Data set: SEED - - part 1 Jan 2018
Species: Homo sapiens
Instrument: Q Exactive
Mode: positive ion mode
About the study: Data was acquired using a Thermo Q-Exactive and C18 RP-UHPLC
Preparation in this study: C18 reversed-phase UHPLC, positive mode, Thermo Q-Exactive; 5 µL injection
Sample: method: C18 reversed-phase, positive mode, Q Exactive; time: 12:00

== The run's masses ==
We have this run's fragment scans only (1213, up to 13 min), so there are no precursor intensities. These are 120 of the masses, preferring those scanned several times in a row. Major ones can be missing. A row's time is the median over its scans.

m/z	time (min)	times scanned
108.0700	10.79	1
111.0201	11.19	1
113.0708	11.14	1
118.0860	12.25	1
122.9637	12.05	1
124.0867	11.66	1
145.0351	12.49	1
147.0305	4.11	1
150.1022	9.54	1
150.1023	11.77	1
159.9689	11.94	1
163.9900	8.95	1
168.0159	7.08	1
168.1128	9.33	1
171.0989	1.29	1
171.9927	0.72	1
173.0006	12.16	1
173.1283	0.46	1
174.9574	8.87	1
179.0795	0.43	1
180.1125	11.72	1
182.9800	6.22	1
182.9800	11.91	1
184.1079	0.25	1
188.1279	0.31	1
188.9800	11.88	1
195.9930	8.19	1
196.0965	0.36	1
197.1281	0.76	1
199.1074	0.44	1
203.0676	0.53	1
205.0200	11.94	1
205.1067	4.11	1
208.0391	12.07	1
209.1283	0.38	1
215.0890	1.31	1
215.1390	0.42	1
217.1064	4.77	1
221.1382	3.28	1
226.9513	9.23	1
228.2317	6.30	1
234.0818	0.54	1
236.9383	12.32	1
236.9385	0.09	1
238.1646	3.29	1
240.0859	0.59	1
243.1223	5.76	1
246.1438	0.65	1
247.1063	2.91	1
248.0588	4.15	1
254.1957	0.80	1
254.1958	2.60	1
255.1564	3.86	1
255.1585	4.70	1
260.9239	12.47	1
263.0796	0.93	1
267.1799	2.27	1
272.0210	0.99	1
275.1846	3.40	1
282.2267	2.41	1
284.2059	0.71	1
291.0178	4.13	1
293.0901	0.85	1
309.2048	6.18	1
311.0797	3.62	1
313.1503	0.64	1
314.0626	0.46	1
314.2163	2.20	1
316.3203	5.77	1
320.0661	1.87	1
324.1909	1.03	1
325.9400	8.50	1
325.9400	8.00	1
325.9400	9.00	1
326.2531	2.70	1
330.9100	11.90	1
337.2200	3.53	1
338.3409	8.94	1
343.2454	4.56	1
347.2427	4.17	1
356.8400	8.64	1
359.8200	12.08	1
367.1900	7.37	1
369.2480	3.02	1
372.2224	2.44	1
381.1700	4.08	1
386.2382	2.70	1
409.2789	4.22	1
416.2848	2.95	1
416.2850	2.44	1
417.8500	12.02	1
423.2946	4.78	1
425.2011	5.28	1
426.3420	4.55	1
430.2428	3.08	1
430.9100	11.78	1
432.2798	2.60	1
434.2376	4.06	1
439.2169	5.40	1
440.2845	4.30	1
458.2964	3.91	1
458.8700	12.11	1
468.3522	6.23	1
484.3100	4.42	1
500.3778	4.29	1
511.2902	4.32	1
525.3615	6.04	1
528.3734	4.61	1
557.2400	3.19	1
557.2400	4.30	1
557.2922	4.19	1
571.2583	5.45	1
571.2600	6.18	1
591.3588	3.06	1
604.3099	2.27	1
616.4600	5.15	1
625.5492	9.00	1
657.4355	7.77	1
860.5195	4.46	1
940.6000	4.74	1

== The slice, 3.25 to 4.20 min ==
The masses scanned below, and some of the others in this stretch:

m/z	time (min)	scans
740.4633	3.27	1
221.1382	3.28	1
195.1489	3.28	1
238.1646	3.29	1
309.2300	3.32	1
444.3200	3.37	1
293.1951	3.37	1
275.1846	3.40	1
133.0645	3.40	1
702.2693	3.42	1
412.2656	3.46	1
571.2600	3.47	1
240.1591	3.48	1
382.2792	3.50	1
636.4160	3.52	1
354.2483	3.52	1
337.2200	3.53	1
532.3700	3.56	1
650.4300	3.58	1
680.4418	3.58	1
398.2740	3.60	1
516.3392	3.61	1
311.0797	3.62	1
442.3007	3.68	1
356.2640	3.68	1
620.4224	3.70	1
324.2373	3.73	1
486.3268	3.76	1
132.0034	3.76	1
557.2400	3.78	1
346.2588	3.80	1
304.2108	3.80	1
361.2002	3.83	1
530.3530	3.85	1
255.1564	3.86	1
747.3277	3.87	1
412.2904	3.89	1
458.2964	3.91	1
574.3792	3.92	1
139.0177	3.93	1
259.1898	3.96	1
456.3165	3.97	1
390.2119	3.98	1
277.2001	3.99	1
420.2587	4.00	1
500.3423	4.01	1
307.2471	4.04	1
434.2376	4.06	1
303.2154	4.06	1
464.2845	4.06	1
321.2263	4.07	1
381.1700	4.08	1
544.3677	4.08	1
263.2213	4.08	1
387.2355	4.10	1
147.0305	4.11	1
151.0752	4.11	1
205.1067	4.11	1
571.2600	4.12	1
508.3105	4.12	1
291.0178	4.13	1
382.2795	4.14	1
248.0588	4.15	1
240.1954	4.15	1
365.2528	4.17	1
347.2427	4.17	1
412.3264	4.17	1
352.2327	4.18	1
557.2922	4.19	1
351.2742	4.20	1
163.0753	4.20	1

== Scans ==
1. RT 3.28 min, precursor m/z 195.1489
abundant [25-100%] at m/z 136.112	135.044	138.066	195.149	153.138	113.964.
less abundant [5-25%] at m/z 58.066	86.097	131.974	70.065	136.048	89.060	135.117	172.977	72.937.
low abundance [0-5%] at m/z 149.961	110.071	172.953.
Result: Tentative composition C11H19N2O+.

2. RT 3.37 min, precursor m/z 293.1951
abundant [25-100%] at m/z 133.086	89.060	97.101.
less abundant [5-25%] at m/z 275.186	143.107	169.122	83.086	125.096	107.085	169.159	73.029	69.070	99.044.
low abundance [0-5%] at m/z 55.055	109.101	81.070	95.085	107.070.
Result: Likely formula C14H28O6 ([M+H]+, ion C14H29O6+). Estimated probability 0.94.
Peak assignments: 275.186: C14H27O5+ (H2O lost); 169.159: C11H21O+ (C3H8O5 lost); 143.107: C8H15O2+ (C6H14O4 lost); 133.086: C6H13O3+ (C8H16O3 lost); 125.096: C8H13O+; 109.101: C8H13+; 107.085: C8H11+; 99.044: C5H7O2+; 97.101: C7H13+ (C7H16O6 lost); 89.060: C4H9O2+; 83.086: C6H11+; 73.029: C3H5O2+; 69.070: C5H9+; 55.055: C4H7+

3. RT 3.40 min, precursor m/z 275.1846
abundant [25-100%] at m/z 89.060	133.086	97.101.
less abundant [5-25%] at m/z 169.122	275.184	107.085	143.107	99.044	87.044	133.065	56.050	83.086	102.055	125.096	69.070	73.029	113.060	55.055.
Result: Elutes with scan 2, and the two masses fit one molecule, C14H28O6, as [M+H]+ there and [M+H-H2O]+ here. The ion is then C14H27O5+.
Chance of each structure for C14H28O6 [M+H-H2O]+: O=C(CCCCCCCO)OCCOCCOCCO (in silico): 9%; CCCCCC(O)CC(=O)OCCOCCOCCO (in silico): 4%; other: 87%
Peak assignments: 275.184: C14H27O5+ precursor; 169.122: C10H17O2+ (C4H10O3 lost); 143.107: C8H15O2+ (C6H12O3 lost); 133.086: C6H13O3+ (C8H14O2 lost); 133.065: C9H9O+; 125.096: C8H13O+ (C6H14O4 lost); 113.060: C6H9O2+ (C8H18O3 lost); 107.085: C8H11+; 99.044: C5H7O2+ (C9H20O3 lost); 97.101: C7H13+ (C7H14O5 lost); 89.060: C4H9O2+ (C10H18O3 lost); 87.044: C4H7O2+ (C10H20O3 lost); 83.086: C6H11+ (C8H16O5 lost); 73.029: C3H5O2+; 69.070: C5H9+; 55.055: C4H7+

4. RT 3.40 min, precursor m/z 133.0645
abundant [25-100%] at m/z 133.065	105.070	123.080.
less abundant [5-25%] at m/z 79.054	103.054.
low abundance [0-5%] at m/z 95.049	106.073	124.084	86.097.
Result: The ion is C9H9O+. Estimated probability 1.00. Class: Benzene and substituted derivatives. Possibly formed in the source.
Peak assignments: 133.065: C9H9O+ precursor; 105.070: C8H9+ (CO lost); 103.054: C8H7+ (CH2O lost); 95.049: C6H7O+ (C3H2 lost); 79.054: C6H7+ (C3H2O lost)

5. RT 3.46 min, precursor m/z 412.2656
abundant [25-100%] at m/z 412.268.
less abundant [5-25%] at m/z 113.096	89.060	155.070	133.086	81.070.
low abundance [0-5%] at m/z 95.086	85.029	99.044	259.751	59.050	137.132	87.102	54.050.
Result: Small ions: 155.070 C8H11O3+, 137.132 C10H17+, 133.086 C6H13O3+, 113.096 C7H13O+, 99.044 C5H7O2+, 95.086 C7H11+, 89.060 C4H9O2+, 85.029 C4H5O2+, 81.070 C6H9+, 59.050 C3H7O+. Often a marker: 133.086 (polyethylene glycol unit), 89.060 (polyethylene glycol unit); isomers are possible.

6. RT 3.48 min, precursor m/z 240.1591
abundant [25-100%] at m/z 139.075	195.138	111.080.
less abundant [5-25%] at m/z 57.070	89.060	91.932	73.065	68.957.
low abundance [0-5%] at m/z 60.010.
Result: The ion is C13H22NO3+. Estimated probability 0.99.
Peak assignments: 195.138: C12H19O2+ (CH3NO lost); 139.075: C8H11O2+ (C5H11NO lost); 111.080: C7H11O+ (C6H11NO2 lost); 73.065: C4H9O+ (C9H13NO2 lost); 57.070: C4H9+ (C9H13NO3 lost)

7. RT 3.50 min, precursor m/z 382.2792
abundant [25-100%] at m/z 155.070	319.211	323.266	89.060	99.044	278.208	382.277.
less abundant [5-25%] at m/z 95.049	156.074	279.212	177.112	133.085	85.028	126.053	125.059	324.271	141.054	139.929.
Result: Tentative composition C18H40NO7+. This ion alone may not settle the call. Estimated probability 0.65.
Peak assignments: 382.277: C18H40NO7+ precursor; 319.211: C16H31O6+; 177.112: C8H17O4+; 155.070: C8H11O3+; 141.054: C7H9O3+; 133.085: C6H13O3+; 125.059: C7H9O2+; 99.044: C5H7O2+; 95.049: C6H7O+; 89.060: C4H9O2+; 85.028: C4H5O2+

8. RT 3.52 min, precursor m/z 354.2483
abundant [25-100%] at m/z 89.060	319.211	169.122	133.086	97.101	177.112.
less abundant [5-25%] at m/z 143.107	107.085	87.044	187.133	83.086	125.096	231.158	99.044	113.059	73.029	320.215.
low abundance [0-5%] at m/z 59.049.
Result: Likely formula C16H32O7 ([M+NH4]+, ion C16H36NO7+). Estimated probability 0.99.
Peak assignments: 319.211: C16H31O6+ (H2O + NH3 lost); 187.133: C10H19O3+; 177.112: C8H17O4+ (C8H19NO3 lost); 169.122: C10H17O2+; 143.107: C8H15O2+; 133.086: C6H13O3+; 125.096: C8H13O+; 113.059: C6H9O2+; 107.085: C8H11+; 99.044: C5H7O2+; 97.101: C7H13+; 89.060: C4H9O2+; 87.044: C4H7O2+; 83.086: C6H11+; 73.029: C3H5O2+; 59.049: C3H7O+

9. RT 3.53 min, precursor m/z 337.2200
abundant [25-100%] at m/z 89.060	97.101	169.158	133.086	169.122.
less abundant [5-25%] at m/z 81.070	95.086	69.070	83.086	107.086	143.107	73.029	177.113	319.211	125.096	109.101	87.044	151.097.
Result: Small ions: 169.158 C11H21O+, 169.122 C10H17O2+, 143.107 C8H15O2+, 133.086 C6H13O3+, 125.096 C8H13O+, 109.101 C8H13+, 107.086 C8H11+, 97.101 C7H13+, 95.086 C7H11+, 89.060 C4H9O2+, 87.044 C4H7O2+, 83.086 C6H11+, 81.070 C6H9+, 73.029 C3H5O2+, 69.070 C5H9+. Often a marker: 133.086 (polyethylene glycol unit), 89.060 (polyethylene glycol unit); isomers are possible.

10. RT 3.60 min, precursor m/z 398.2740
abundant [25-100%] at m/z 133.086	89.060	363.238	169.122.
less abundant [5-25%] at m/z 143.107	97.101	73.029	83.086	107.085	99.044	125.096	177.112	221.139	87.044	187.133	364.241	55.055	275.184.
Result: Likely formula C18H36O8 ([M+NH4]+, ion C18H40NO8+). Estimated probability 0.99.
Peak assignments: 363.238: C18H35O7+ (H2O + NH3 lost); 221.139: C10H21O5+ (C8H19NO3 lost); 187.133: C10H19O3+; 177.112: C8H17O4+; 169.122: C10H17O2+; 143.107: C8H15O2+; 133.086: C6H13O3+; 125.096: C8H13O+; 107.085: C8H11+; 99.044: C5H7O2+; 97.101: C7H13+; 89.060: C4H9O2+; 87.044: C4H7O2+; 83.086: C6H11+; 73.029: C3H5O2+; 55.055: C4H7+

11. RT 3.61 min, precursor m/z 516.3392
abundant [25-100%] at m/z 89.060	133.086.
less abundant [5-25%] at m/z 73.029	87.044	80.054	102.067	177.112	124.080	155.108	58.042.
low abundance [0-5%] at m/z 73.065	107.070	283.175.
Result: Tentative composition C23H50NO11+. Estimated probability 0.67.
Chance of each structure for C23H46O11 [M+NH4]+: C=CCOCCOCCOCCOCCOCCOCCOCCOCCOCCOCCO: 15%; C=C(C)OCCOCCOCCOCCOCCOCCOCCOCCOCCOCCO (in silico): 7%; other: 78%
Peak assignments: 177.112: C8H17O4+; 133.086: C6H13O3+; 89.060: C4H9O2+; 87.044: C4H7O2+; 73.029: C3H5O2+

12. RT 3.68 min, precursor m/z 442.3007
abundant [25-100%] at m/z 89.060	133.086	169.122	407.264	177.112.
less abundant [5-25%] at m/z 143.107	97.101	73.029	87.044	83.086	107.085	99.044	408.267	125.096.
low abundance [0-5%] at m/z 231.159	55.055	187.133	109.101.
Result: Likely formula C20H40O9 ([M+NH4]+, ion C20H44NO9+). Estimated probability 0.95.
Peak assignments: 407.264: C20H39O8+ (H2O + NH3 lost); 231.159: C12H23O4+; 177.112: C8H17O4+; 169.122: C10H17O2+; 143.107: C8H15O2+; 133.086: C6H13O3+; 125.096: C8H13O+; 107.085: C8H11+; 99.044: C5H7O2+; 97.101: C7H13+; 89.060: C4H9O2+; 87.044: C4H7O2+; 83.086: C6H11+; 73.029: C3H5O2+

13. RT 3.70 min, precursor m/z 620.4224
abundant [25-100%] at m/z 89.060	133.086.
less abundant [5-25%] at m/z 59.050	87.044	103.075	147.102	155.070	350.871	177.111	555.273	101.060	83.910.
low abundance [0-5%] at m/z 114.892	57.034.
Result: Likely formula C28H58O13 ([M+NH4]+, ion C28H62NO13+). Estimated probability 0.94. Class: Organooxygen compounds.
Peak assignments: 177.111: C8H17O4+; 155.070: C8H11O3+; 147.102: C7H15O3+; 133.086: C6H13O3+; 103.075: C5H11O2+; 101.060: C5H9O2+; 89.060: C4H9O2+; 87.044: C4H7O2+; 59.050: C3H7O+; 57.034: C3H5O+

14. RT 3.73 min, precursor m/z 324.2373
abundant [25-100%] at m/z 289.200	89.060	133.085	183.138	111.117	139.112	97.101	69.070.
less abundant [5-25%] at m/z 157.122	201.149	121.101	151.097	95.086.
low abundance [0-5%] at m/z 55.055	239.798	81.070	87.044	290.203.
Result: Likely formula C15H30O6 ([M+NH4]+, ion C15H34NO6+). Estimated probability 0.95.
Chance of each structure for C15H30O6 [M+NH4]+: O=C(CCCCCCCCO)OCCOCCOCCO (in silico): 7%; O=C(O)CCCCCCCCOCCOCCOCCO (in silico): 3%; other: 90%
Peak assignments: 289.200: C15H29O5+ (H2O + NH3 lost); 157.122: C9H17O2+; 151.097: C6H15O4+ (C9H19NO2 lost); 139.112: C9H15O+; 133.085: C6H13O3+ (C9H21NO3 lost); 121.101: C9H13+; 111.117: C8H15+; 97.101: C7H13+; 95.086: C7H11+; 89.060: C4H9O2+; 87.044: C4H7O2+; 81.070: C6H9+; 69.070: C5H9+; 55.055: C4H7+

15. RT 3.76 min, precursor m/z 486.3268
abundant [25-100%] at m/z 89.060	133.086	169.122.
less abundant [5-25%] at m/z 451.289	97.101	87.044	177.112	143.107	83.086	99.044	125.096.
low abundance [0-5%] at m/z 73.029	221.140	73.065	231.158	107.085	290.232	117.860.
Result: Likely formula C22H44O10 ([M+NH4]+, ion C22H48NO10+). Estimated probability 0.95.
Peak assignments: 451.289: C22H43O9+ (H2O + NH3 lost); 177.112: C8H17O4+; 169.122: C10H17O2+; 143.107: C8H15O2+; 133.086: C6H13O3+; 125.096: C8H13O+; 99.044: C5H7O2+; 97.101: C7H13+; 89.060: C4H9O2+; 87.044: C4H7O2+; 83.086: C6H11+; 73.029: C3H5O2+

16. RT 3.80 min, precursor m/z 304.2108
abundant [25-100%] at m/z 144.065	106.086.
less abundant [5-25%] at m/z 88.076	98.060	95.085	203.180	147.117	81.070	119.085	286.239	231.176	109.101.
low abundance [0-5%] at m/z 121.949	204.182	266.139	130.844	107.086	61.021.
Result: Tentative composition C15H30NO5+. Estimated probability 0.61.
Peak assignments: 147.117: C11H15+; 144.065: C6H10NO3+ (C9H20O2 lost); 119.085: C9H11+; 109.101: C8H13+ (C7H17NO5 lost); 107.086: C8H11+; 106.086: C4H12NO2+ (C11H18O3 lost); 98.060: C5H8NO+; 95.085: C7H11+; 88.076: C4H10NO+; 81.070: C6H9+

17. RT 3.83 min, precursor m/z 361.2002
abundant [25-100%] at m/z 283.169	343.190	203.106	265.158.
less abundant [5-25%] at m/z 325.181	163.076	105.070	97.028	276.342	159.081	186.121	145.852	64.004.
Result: The ion is C21H29O5+. Estimated probability 0.99.
Peak assignments: 343.190: C21H27O4+ (H2O lost); 283.169: C19H23O2+ (C2H6O3 lost); 265.158: C19H21O+; 203.106: C13H15O2+ (C8H14O3 lost); 163.076: C10H11O2+ (C11H18O3 lost); 159.081: C11H11O+; 105.070: C8H9+; 97.028: C5H5O2+

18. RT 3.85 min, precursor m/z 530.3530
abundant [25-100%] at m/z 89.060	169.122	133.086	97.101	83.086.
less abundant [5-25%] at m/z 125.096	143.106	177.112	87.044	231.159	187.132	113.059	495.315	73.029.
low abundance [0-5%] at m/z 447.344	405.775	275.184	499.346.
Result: Likely formula C24H48O11 ([M+NH4]+, ion C24H52NO11+). Estimated probability 0.96.
Peak assignments: 495.315: C24H47O10+ (H2O + NH3 lost); 231.159: C12H23O4+; 187.132: C10H19O3+; 177.112: C8H17O4+; 169.122: C10H17O2+; 143.106: C8H15O2+; 133.086: C6H13O3+; 125.096: C8H13O+; 113.059: C6H9O2+; 97.101: C7H13+; 89.060: C4H9O2+; 87.044: C4H7O2+; 83.086: C6H11+; 73.029: C3H5O2+

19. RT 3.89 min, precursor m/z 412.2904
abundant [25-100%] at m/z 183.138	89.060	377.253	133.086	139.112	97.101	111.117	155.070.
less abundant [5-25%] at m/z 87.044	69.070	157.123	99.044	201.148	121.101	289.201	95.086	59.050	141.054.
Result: Likely formula C19H38O8 ([M+NH4]+, ion C19H42NO8+). Estimated probability 0.94.
Peak assignments: 377.253: C19H37O7+ (H2O + NH3 lost); 201.148: C11H21O3+; 183.138: C11H19O2+; 157.123: C9H17O2+; 155.070: C8H11O3+; 141.054: C7H9O3+; 139.112: C9H15O+; 133.086: C6H13O3+; 121.101: C9H13+; 111.117: C8H15+; 99.044: C5H7O2+; 97.101: C7H13+; 95.086: C7H11+; 89.060: C4H9O2+; 87.044: C4H7O2+; 69.070: C5H9+; 59.050: C3H7O+

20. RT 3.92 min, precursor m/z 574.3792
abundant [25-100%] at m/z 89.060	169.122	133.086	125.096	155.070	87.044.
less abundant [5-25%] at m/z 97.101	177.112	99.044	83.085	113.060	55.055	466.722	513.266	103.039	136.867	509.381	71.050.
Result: Likely formula C26H52O12 ([M+NH4]+, ion C26H56NO12+). Estimated probability 0.94.
Peak assignments: 177.112: C8H17O4+; 169.122: C10H17O2+; 155.070: C8H11O3+; 133.086: C6H13O3+; 125.096: C8H13O+; 113.060: C6H9O2+; 103.039: C4H7O3+; 99.044: C5H7O2+; 97.101: C7H13+; 89.060: C4H9O2+; 87.044: C4H7O2+; 83.085: C6H11+; 71.050: C4H7O+; 55.055: C4H7+

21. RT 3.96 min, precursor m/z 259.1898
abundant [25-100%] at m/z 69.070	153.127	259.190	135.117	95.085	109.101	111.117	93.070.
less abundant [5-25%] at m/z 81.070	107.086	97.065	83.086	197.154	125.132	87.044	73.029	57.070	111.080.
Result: Tentative composition C14H27O4+. Estimated probability 0.54.
Peak assignments: 259.190: C14H27O4+ precursor; 197.154: C12H21O2+ (C2H6O2 lost); 153.127: C10H17O+ (C4H10O3 lost); 135.117: C10H15+; 125.132: C9H17+ (C5H10O4 lost); 111.117: C8H15+ (C6H12O4 lost); 111.080: C7H11O+ (C7H16O3 lost); 109.101: C8H13+ (C6H14O4 lost); 107.086: C8H11+; 97.065: C6H9O+ (C8H18O3 lost); 95.085: C7H11+ (C7H16O4 lost); 93.070: C7H9+; 87.044: C4H7O2+ (C10H20O2 lost); 83.086: C6H11+ (C8H16O4 lost); 81.070: C6H9+ (C8H18O4 lost); 73.029: C3H5O2+ (C11H22O2 lost); 69.070: C5H9+ (C9H18O4 lost); 57.070: C4H9+

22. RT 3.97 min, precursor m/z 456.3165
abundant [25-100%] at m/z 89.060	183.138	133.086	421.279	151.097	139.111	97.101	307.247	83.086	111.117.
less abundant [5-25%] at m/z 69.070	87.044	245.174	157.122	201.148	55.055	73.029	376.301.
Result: Likely formula C21H42O9 ([M+NH4]+, ion C21H46NO9+). Estimated probability 0.88. Class: Fatty Acyls. A better scan would help confirm this.
Peak assignments: 421.279: C21H41O8+ (H2O + NH3 lost); 307.247: C16H35O5+ (C5H11NO4 lost); 245.174: C13H25O4+; 201.148: C11H21O3+; 183.138: C11H19O2+; 157.122: C9H17O2+; 151.097: C6H15O4+; 139.111: C9H15O+; 133.086: C6H13O3+; 111.117: C8H15+; 97.101: C7H13+; 89.060: C4H9O2+; 87.044: C4H7O2+; 83.086: C6H11+; 73.029: C3H5O2+; 69.070: C5H9+; 55.055: C4H7+

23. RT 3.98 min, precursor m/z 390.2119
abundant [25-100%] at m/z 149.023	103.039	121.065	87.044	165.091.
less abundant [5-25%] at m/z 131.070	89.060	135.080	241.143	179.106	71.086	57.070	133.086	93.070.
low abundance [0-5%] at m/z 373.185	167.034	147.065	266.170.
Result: Likely formula C18H28O8 ([M+NH4]+, ion C18H32NO8+). Estimated probability 0.84.
Chance of each structure for C18H28O8 [M+NH4]+: O=C(O)COCCOCCOCCOCCOCCOc1ccccc1: 48%; other: 52%
Peak assignments: 373.185: C18H29O8+ (NH3 lost); 241.143: C13H21O4+ (C5H11NO4 lost); 179.106: C11H15O2+; 167.034: C8H7O4+; 165.091: C10H13O2+; 149.023: C8H5O3+; 135.080: C9H11O+; 133.086: C6H13O3+; 131.070: C6H11O3+; 121.065: C8H9O+; 103.039: C4H7O3+; 93.070: C7H9+; 89.060: C4H9O2+; 87.044: C4H7O2+; 71.086: C5H11+; 57.070: C4H9+

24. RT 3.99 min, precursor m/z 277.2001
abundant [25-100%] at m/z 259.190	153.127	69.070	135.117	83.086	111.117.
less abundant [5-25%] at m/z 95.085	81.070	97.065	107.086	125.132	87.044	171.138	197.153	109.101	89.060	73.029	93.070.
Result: Likely formula C14H28O5 ([M+H]+, ion C14H29O5+). Estimated probability 0.84.
Chance of each structure for C14H28O5 [M+H]+: O=C(CCCCCCCCCO)OCCOCCO (in silico): 9%; CCCCCCCC(O)CC(=O)OCCOCCO (in silico): 4%; other: 87%
Peak assignments: 259.190: C14H27O4+ (H2O lost); 197.153: C12H21O2+; 171.138: C10H19O2+ (C4H10O3 lost); 135.117: C10H15+; 125.132: C9H17+ (C5H12O5 lost); 111.117: C8H15+ (C6H14O5 lost); 109.101: C8H13+; 107.086: C8H11+; 97.065: C6H9O+; 95.085: C7H11+; 93.070: C7H9+; 89.060: C4H9O2+ (C10H20O3 lost); 87.044: C4H7O2+ (C10H22O3 lost); 83.086: C6H11+ (C8H18O5 lost); 81.070: C6H9+; 73.029: C3H5O2+; 69.070: C5H9+

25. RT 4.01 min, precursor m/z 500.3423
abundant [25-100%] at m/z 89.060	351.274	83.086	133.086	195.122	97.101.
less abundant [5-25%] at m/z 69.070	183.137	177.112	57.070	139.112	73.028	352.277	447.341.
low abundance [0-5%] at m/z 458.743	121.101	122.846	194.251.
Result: Likely formula C23H46O10 ([M+NH4]+, ion C23H50NO10+). Estimated probability 0.98.
Peak assignments: 351.274: C18H39O6+ (C5H11NO4 lost); 195.122: C8H19O5+; 183.137: C11H19O2+; 177.112: C8H17O4+; 139.112: C9H15O+; 133.086: C6H13O3+; 121.101: C9H13+; 97.101: C7H13+; 89.060: C4H9O2+; 83.086: C6H11+; 73.028: C3H5O2+; 69.070: C5H9+; 57.070: C4H9+

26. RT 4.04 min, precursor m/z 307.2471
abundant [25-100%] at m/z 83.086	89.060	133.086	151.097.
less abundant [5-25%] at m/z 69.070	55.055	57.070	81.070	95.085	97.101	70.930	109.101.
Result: Likely formula C16H34O5 ([M+H]+, ion C16H35O5+). Estimated probability 0.92.
Chance of each structure for C16H34O5 [M+H]+: 10-[2-[2-(2-hydroxyethoxy)ethoxy]ethoxy]decan-1-ol, OCCCCCCCCCCOCCOCCOCCO (in silico): 13%; other: 87%
Peak assignments: 151.097: C6H15O4+ (C10H20O lost); 133.086: C6H13O3+ (C10H22O2 lost); 109.101: C8H13+; 97.101: C7H13+; 95.085: C7H11+; 89.060: C4H9O2+; 83.086: C6H11+; 81.070: C6H9+; 69.070: C5H9+; 57.070: C4H9+; 55.055: C4H7+

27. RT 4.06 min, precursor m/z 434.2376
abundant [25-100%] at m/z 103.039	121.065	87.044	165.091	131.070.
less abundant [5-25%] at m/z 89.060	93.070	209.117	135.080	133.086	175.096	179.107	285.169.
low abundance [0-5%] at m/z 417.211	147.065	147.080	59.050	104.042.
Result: Tentatively O=C(O)COCCOCCOCCOCCOCCOCCOc1ccccc1 (C20H32O9, [M+NH4]+). Estimated probability 0.53.
Chance of each structure for C20H32O9 [M+NH4]+: O=C(O)COCCOCCOCCOCCOCCOCCOc1ccccc1: 53%; other: 47%
Peak assignments: 417.211: C20H33O9+ (NH3 lost); 285.169: C15H25O5+ (C5H11NO4 lost); 209.117: C12H17O3+; 179.107: C11H15O2+; 175.096: C8H15O4+; 165.091: C10H13O2+; 147.080: C10H11O+; 147.065: C6H11O4+; 135.080: C9H11O+; 133.086: C6H13O3+; 131.070: C6H11O3+; 121.065: C8H9O+; 103.039: C4H7O3+; 93.070: C7H9+; 89.060: C4H9O2+; 87.044: C4H7O2+

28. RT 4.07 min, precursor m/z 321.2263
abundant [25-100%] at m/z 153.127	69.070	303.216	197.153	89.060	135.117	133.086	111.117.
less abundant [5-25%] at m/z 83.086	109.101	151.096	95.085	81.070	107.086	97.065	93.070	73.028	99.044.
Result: Likely formula C16H32O6 ([M+H]+, ion C16H33O6+). Estimated probability 0.94.
Peak assignments: 303.216: C16H31O5+ (H2O lost); 153.127: C10H17O+; 151.096: C6H15O4+ (C10H18O2 lost); 135.117: C10H15+; 133.086: C6H13O3+ (C10H20O3 lost); 111.117: C8H15+; 109.101: C8H13+; 107.086: C8H11+; 99.044: C5H7O2+; 97.065: C6H9O+; 95.085: C7H11+; 93.070: C7H9+; 89.060: C4H9O2+; 83.086: C6H11+; 81.070: C6H9+; 73.028: C3H5O2+; 69.070: C5H9+

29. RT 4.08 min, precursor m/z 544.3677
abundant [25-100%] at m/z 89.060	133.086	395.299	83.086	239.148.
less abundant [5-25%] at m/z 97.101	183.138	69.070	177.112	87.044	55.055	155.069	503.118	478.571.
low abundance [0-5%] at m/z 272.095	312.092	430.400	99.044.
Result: Likely formula C25H50O11 ([M+NH4]+, ion C25H54NO11+). Estimated probability 0.99.
Peak assignments: 395.299: C20H43O7+ (C5H11NO4 lost); 239.148: C10H23O6+; 183.138: C11H19O2+; 177.112: C8H17O4+; 155.069: C8H11O3+; 133.086: C6H13O3+; 99.044: C5H7O2+; 97.101: C7H13+; 89.060: C4H9O2+; 87.044: C4H7O2+; 83.086: C6H11+; 69.070: C5H9+; 55.055: C4H7+

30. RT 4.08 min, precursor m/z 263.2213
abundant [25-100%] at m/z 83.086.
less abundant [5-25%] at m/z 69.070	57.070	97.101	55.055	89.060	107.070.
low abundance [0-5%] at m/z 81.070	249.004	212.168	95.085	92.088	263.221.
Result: Likely formula C14H30O4 ([M+H]+, ion C14H31O4+). Estimated probability 0.96.
Chance of each structure for C14H30O4 [M+H]+: 1-[2-(2-hydroxyethoxy)ethoxy]decan-2-ol, CCCCCCCCC(O)COCCOCCO: 8%; OCCCCCCCCCCOCCOCCO (in silico): 7%; other: 85%
Peak assignments: 263.221: C14H31O4+ precursor; 107.070: C4H11O3+ (C10H20O lost); 97.101: C7H13+; 83.086: C6H11+; 69.070: C5H9+; 57.070: C4H9+; 55.055: C4H7+

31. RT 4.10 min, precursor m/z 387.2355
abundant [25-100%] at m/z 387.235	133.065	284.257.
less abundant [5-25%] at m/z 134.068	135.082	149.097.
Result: The ion is C18H36NaO7+. This ion alone may not settle the call.

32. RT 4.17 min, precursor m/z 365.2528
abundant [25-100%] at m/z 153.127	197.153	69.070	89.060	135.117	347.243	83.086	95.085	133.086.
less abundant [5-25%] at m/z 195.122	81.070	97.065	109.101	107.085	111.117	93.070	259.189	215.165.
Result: [M+H]+ of C18H36O7; a weak lead is O=C(CCCCCCCCCO)OCCOCCOCCOCCO or something close to it. Estimated probability 0.50. Class: Fatty Acyls.
Chance of each structure for C18H36O7 [M+H]+: O=C(CCCCCCCCCO)OCCOCCOCCOCCO: 32%; other: 68%
Peak assignments: 347.243: C18H35O6+ (H2O lost); 259.189: C14H27O4+ (C4H10O3 lost); 215.165: C12H23O3+ (C6H14O4 lost); 197.153: C12H21O2+; 195.122: C8H19O5+ (C10H18O2 lost); 153.127: C10H17O+; 135.117: C10H15+; 133.086: C6H13O3+; 111.117: C8H15+; 109.101: C8H13+; 107.085: C8H11+; 97.065: C6H9O+; 95.085: C7H11+; 93.070: C7H9+; 89.060: C4H9O2+; 83.086: C6H11+; 81.070: C6H9+; 69.070: C5H9+

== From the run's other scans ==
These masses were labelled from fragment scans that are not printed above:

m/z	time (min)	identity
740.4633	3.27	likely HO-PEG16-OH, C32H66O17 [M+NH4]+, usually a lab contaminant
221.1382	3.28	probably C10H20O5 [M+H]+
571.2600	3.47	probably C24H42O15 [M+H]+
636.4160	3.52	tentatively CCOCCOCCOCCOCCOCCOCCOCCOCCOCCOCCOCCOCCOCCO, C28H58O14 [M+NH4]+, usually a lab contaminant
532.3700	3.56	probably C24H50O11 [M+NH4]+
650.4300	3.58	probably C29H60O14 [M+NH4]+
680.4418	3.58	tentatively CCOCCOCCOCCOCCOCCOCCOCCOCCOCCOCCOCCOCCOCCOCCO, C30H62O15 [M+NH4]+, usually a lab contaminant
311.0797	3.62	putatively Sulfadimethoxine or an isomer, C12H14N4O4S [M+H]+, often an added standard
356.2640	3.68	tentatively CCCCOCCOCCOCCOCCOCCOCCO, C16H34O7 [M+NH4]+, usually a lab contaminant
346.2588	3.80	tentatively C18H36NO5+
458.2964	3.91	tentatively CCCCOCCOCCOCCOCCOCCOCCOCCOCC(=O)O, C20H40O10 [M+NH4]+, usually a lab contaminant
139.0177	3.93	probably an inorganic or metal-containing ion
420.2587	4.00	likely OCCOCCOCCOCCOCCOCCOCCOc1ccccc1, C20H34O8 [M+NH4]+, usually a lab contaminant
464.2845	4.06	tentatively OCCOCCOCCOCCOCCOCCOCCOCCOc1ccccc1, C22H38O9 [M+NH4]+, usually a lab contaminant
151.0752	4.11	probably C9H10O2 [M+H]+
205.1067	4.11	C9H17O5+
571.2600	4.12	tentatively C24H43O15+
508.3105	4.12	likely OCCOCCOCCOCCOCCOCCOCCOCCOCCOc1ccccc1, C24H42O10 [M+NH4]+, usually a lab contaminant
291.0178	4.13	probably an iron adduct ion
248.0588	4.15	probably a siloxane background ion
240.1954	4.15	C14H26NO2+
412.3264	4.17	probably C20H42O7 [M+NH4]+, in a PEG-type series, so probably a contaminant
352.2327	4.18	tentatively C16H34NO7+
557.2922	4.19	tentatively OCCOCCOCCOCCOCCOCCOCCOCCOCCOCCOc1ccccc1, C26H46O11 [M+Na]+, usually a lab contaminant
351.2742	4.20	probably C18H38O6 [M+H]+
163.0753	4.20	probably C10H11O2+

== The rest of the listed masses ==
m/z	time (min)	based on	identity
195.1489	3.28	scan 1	tentatively C11H19N2O+
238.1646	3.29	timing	probably [M+NH4]+ of the molecule that gives 221.1382 (C10H20O5)
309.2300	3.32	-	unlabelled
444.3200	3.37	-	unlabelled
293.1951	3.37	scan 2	probably C14H28O6 [M+H]+
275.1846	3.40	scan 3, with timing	probably [M+H-H2O]+ of the molecule that gives 293.1951 (C14H28O6)
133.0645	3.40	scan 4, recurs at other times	C9H9O+ (perhaps background, or a peak's tail)
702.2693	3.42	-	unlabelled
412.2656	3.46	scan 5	unlabelled
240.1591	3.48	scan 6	C13H22NO3+
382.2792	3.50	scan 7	tentatively C18H40NO7+
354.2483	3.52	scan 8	probably C16H32O7 [M+NH4]+, in a PEG-type series, so probably a contaminant
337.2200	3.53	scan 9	unlabelled
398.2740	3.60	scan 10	probably C18H36O8 [M+NH4]+, in a PEG-type series, so probably a contaminant
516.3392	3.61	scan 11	tentatively C23H50NO11+
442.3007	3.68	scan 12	probably C20H40O9 [M+NH4]+, in a PEG-type series, so probably a contaminant
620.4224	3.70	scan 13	probably C28H58O13 [M+NH4]+
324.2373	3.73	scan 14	probably C15H30O6 [M+NH4]+
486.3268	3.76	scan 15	probably C22H44O10 [M+NH4]+, in a PEG-type series, so probably a contaminant
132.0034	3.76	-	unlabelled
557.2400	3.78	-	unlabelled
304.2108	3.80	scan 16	tentatively C15H30NO5+
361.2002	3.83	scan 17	C21H29O5+
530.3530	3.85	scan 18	probably C24H48O11 [M+NH4]+, in a PEG-type series, so probably a contaminant
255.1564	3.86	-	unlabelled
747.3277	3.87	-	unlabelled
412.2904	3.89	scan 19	probably C19H38O8 [M+NH4]+
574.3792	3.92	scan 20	probably C26H52O12 [M+NH4]+, in a PEG-type series, so probably a contaminant
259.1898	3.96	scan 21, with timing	probably [M+H-H2O]+ of the molecule that gives 277.2001 (C14H28O5), in a PEG-type series, so probably a contaminant
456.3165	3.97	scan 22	probably C21H42O9 [M+NH4]+
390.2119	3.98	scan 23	probably C18H28O8 [M+NH4]+
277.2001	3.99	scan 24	probably C14H28O5 [M+H]+, in a PEG-type series, so probably a contaminant
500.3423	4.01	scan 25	probably C23H46O10 [M+NH4]+
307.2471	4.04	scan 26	probably C16H34O5 [M+H]+
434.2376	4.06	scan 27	tentatively O=C(O)COCCOCCOCCOCCOCCOCCOc1ccccc1, C20H32O9 [M+NH4]+, usually a lab contaminant
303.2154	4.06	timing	probably [M+H-H2O]+ of the molecule that gives 321.2263 (C16H32O6), in a PEG-type series, so probably a contaminant
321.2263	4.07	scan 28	probably C16H32O6 [M+H]+, in a PEG-type series, so probably a contaminant
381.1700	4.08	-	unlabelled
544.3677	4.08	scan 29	probably C25H50O11 [M+NH4]+
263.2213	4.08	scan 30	probably C14H30O4 [M+H]+
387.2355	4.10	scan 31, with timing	probably [M+Na]+ of the molecule that gives 365.2528 (tentatively O=C(CCCCCCCCCO)OCCOCCOCCOCCO or an isomer), usually a lab contaminant
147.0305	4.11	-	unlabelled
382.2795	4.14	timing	probably [M+NH4]+ of the molecule that gives 365.2528 (tentatively O=C(CCCCCCCCCO)OCCOCCOCCOCCO or an isomer), usually a lab contaminant
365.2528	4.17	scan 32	tentatively O=C(CCCCCCCCCO)OCCOCCOCCOCCO or an isomer, C18H36O7 [M+H]+, usually a lab contaminant
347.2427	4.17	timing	probably [M+H-H2O]+ of the molecule that gives 365.2528 (tentatively O=C(CCCCCCCCCO)OCCOCCOCCOCCO or an isomer), usually a lab contaminant

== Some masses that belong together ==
- At 3.28 min, 2 masses probably come from one molecule, C10H20O5: 221.1382 [M+H]+ and 238.1646 [M+NH4]+.
- At 3.37 min, 2 masses probably come from one molecule, C14H28O6: 293.1951 [M+H]+ and 275.1846 [M+H-H2O]+.
- At 3.99 min, 2 masses probably come from one molecule, C14H28O5, in a PEG-type series, so probably a contaminant: 277.2001 [M+H]+ and 259.1898 [M+H-H2O]+.
- At 4.07 min, 2 masses probably come from one molecule, C16H32O6, in a PEG-type series, so probably a contaminant: 321.2263 [M+H]+ and 303.2154 [M+H-H2O]+.
- At 4.17 min, 4 masses probably come from one molecule, tentatively O=C(CCCCCCCCCO)OCCOCCOCCOCCO or an isomer (C18H36O7), usually a lab contaminant: 365.2528 [M+H]+, 387.2355 [M+Na]+, 382.2795 [M+NH4]+ and 347.2427 [M+H-H2O]+.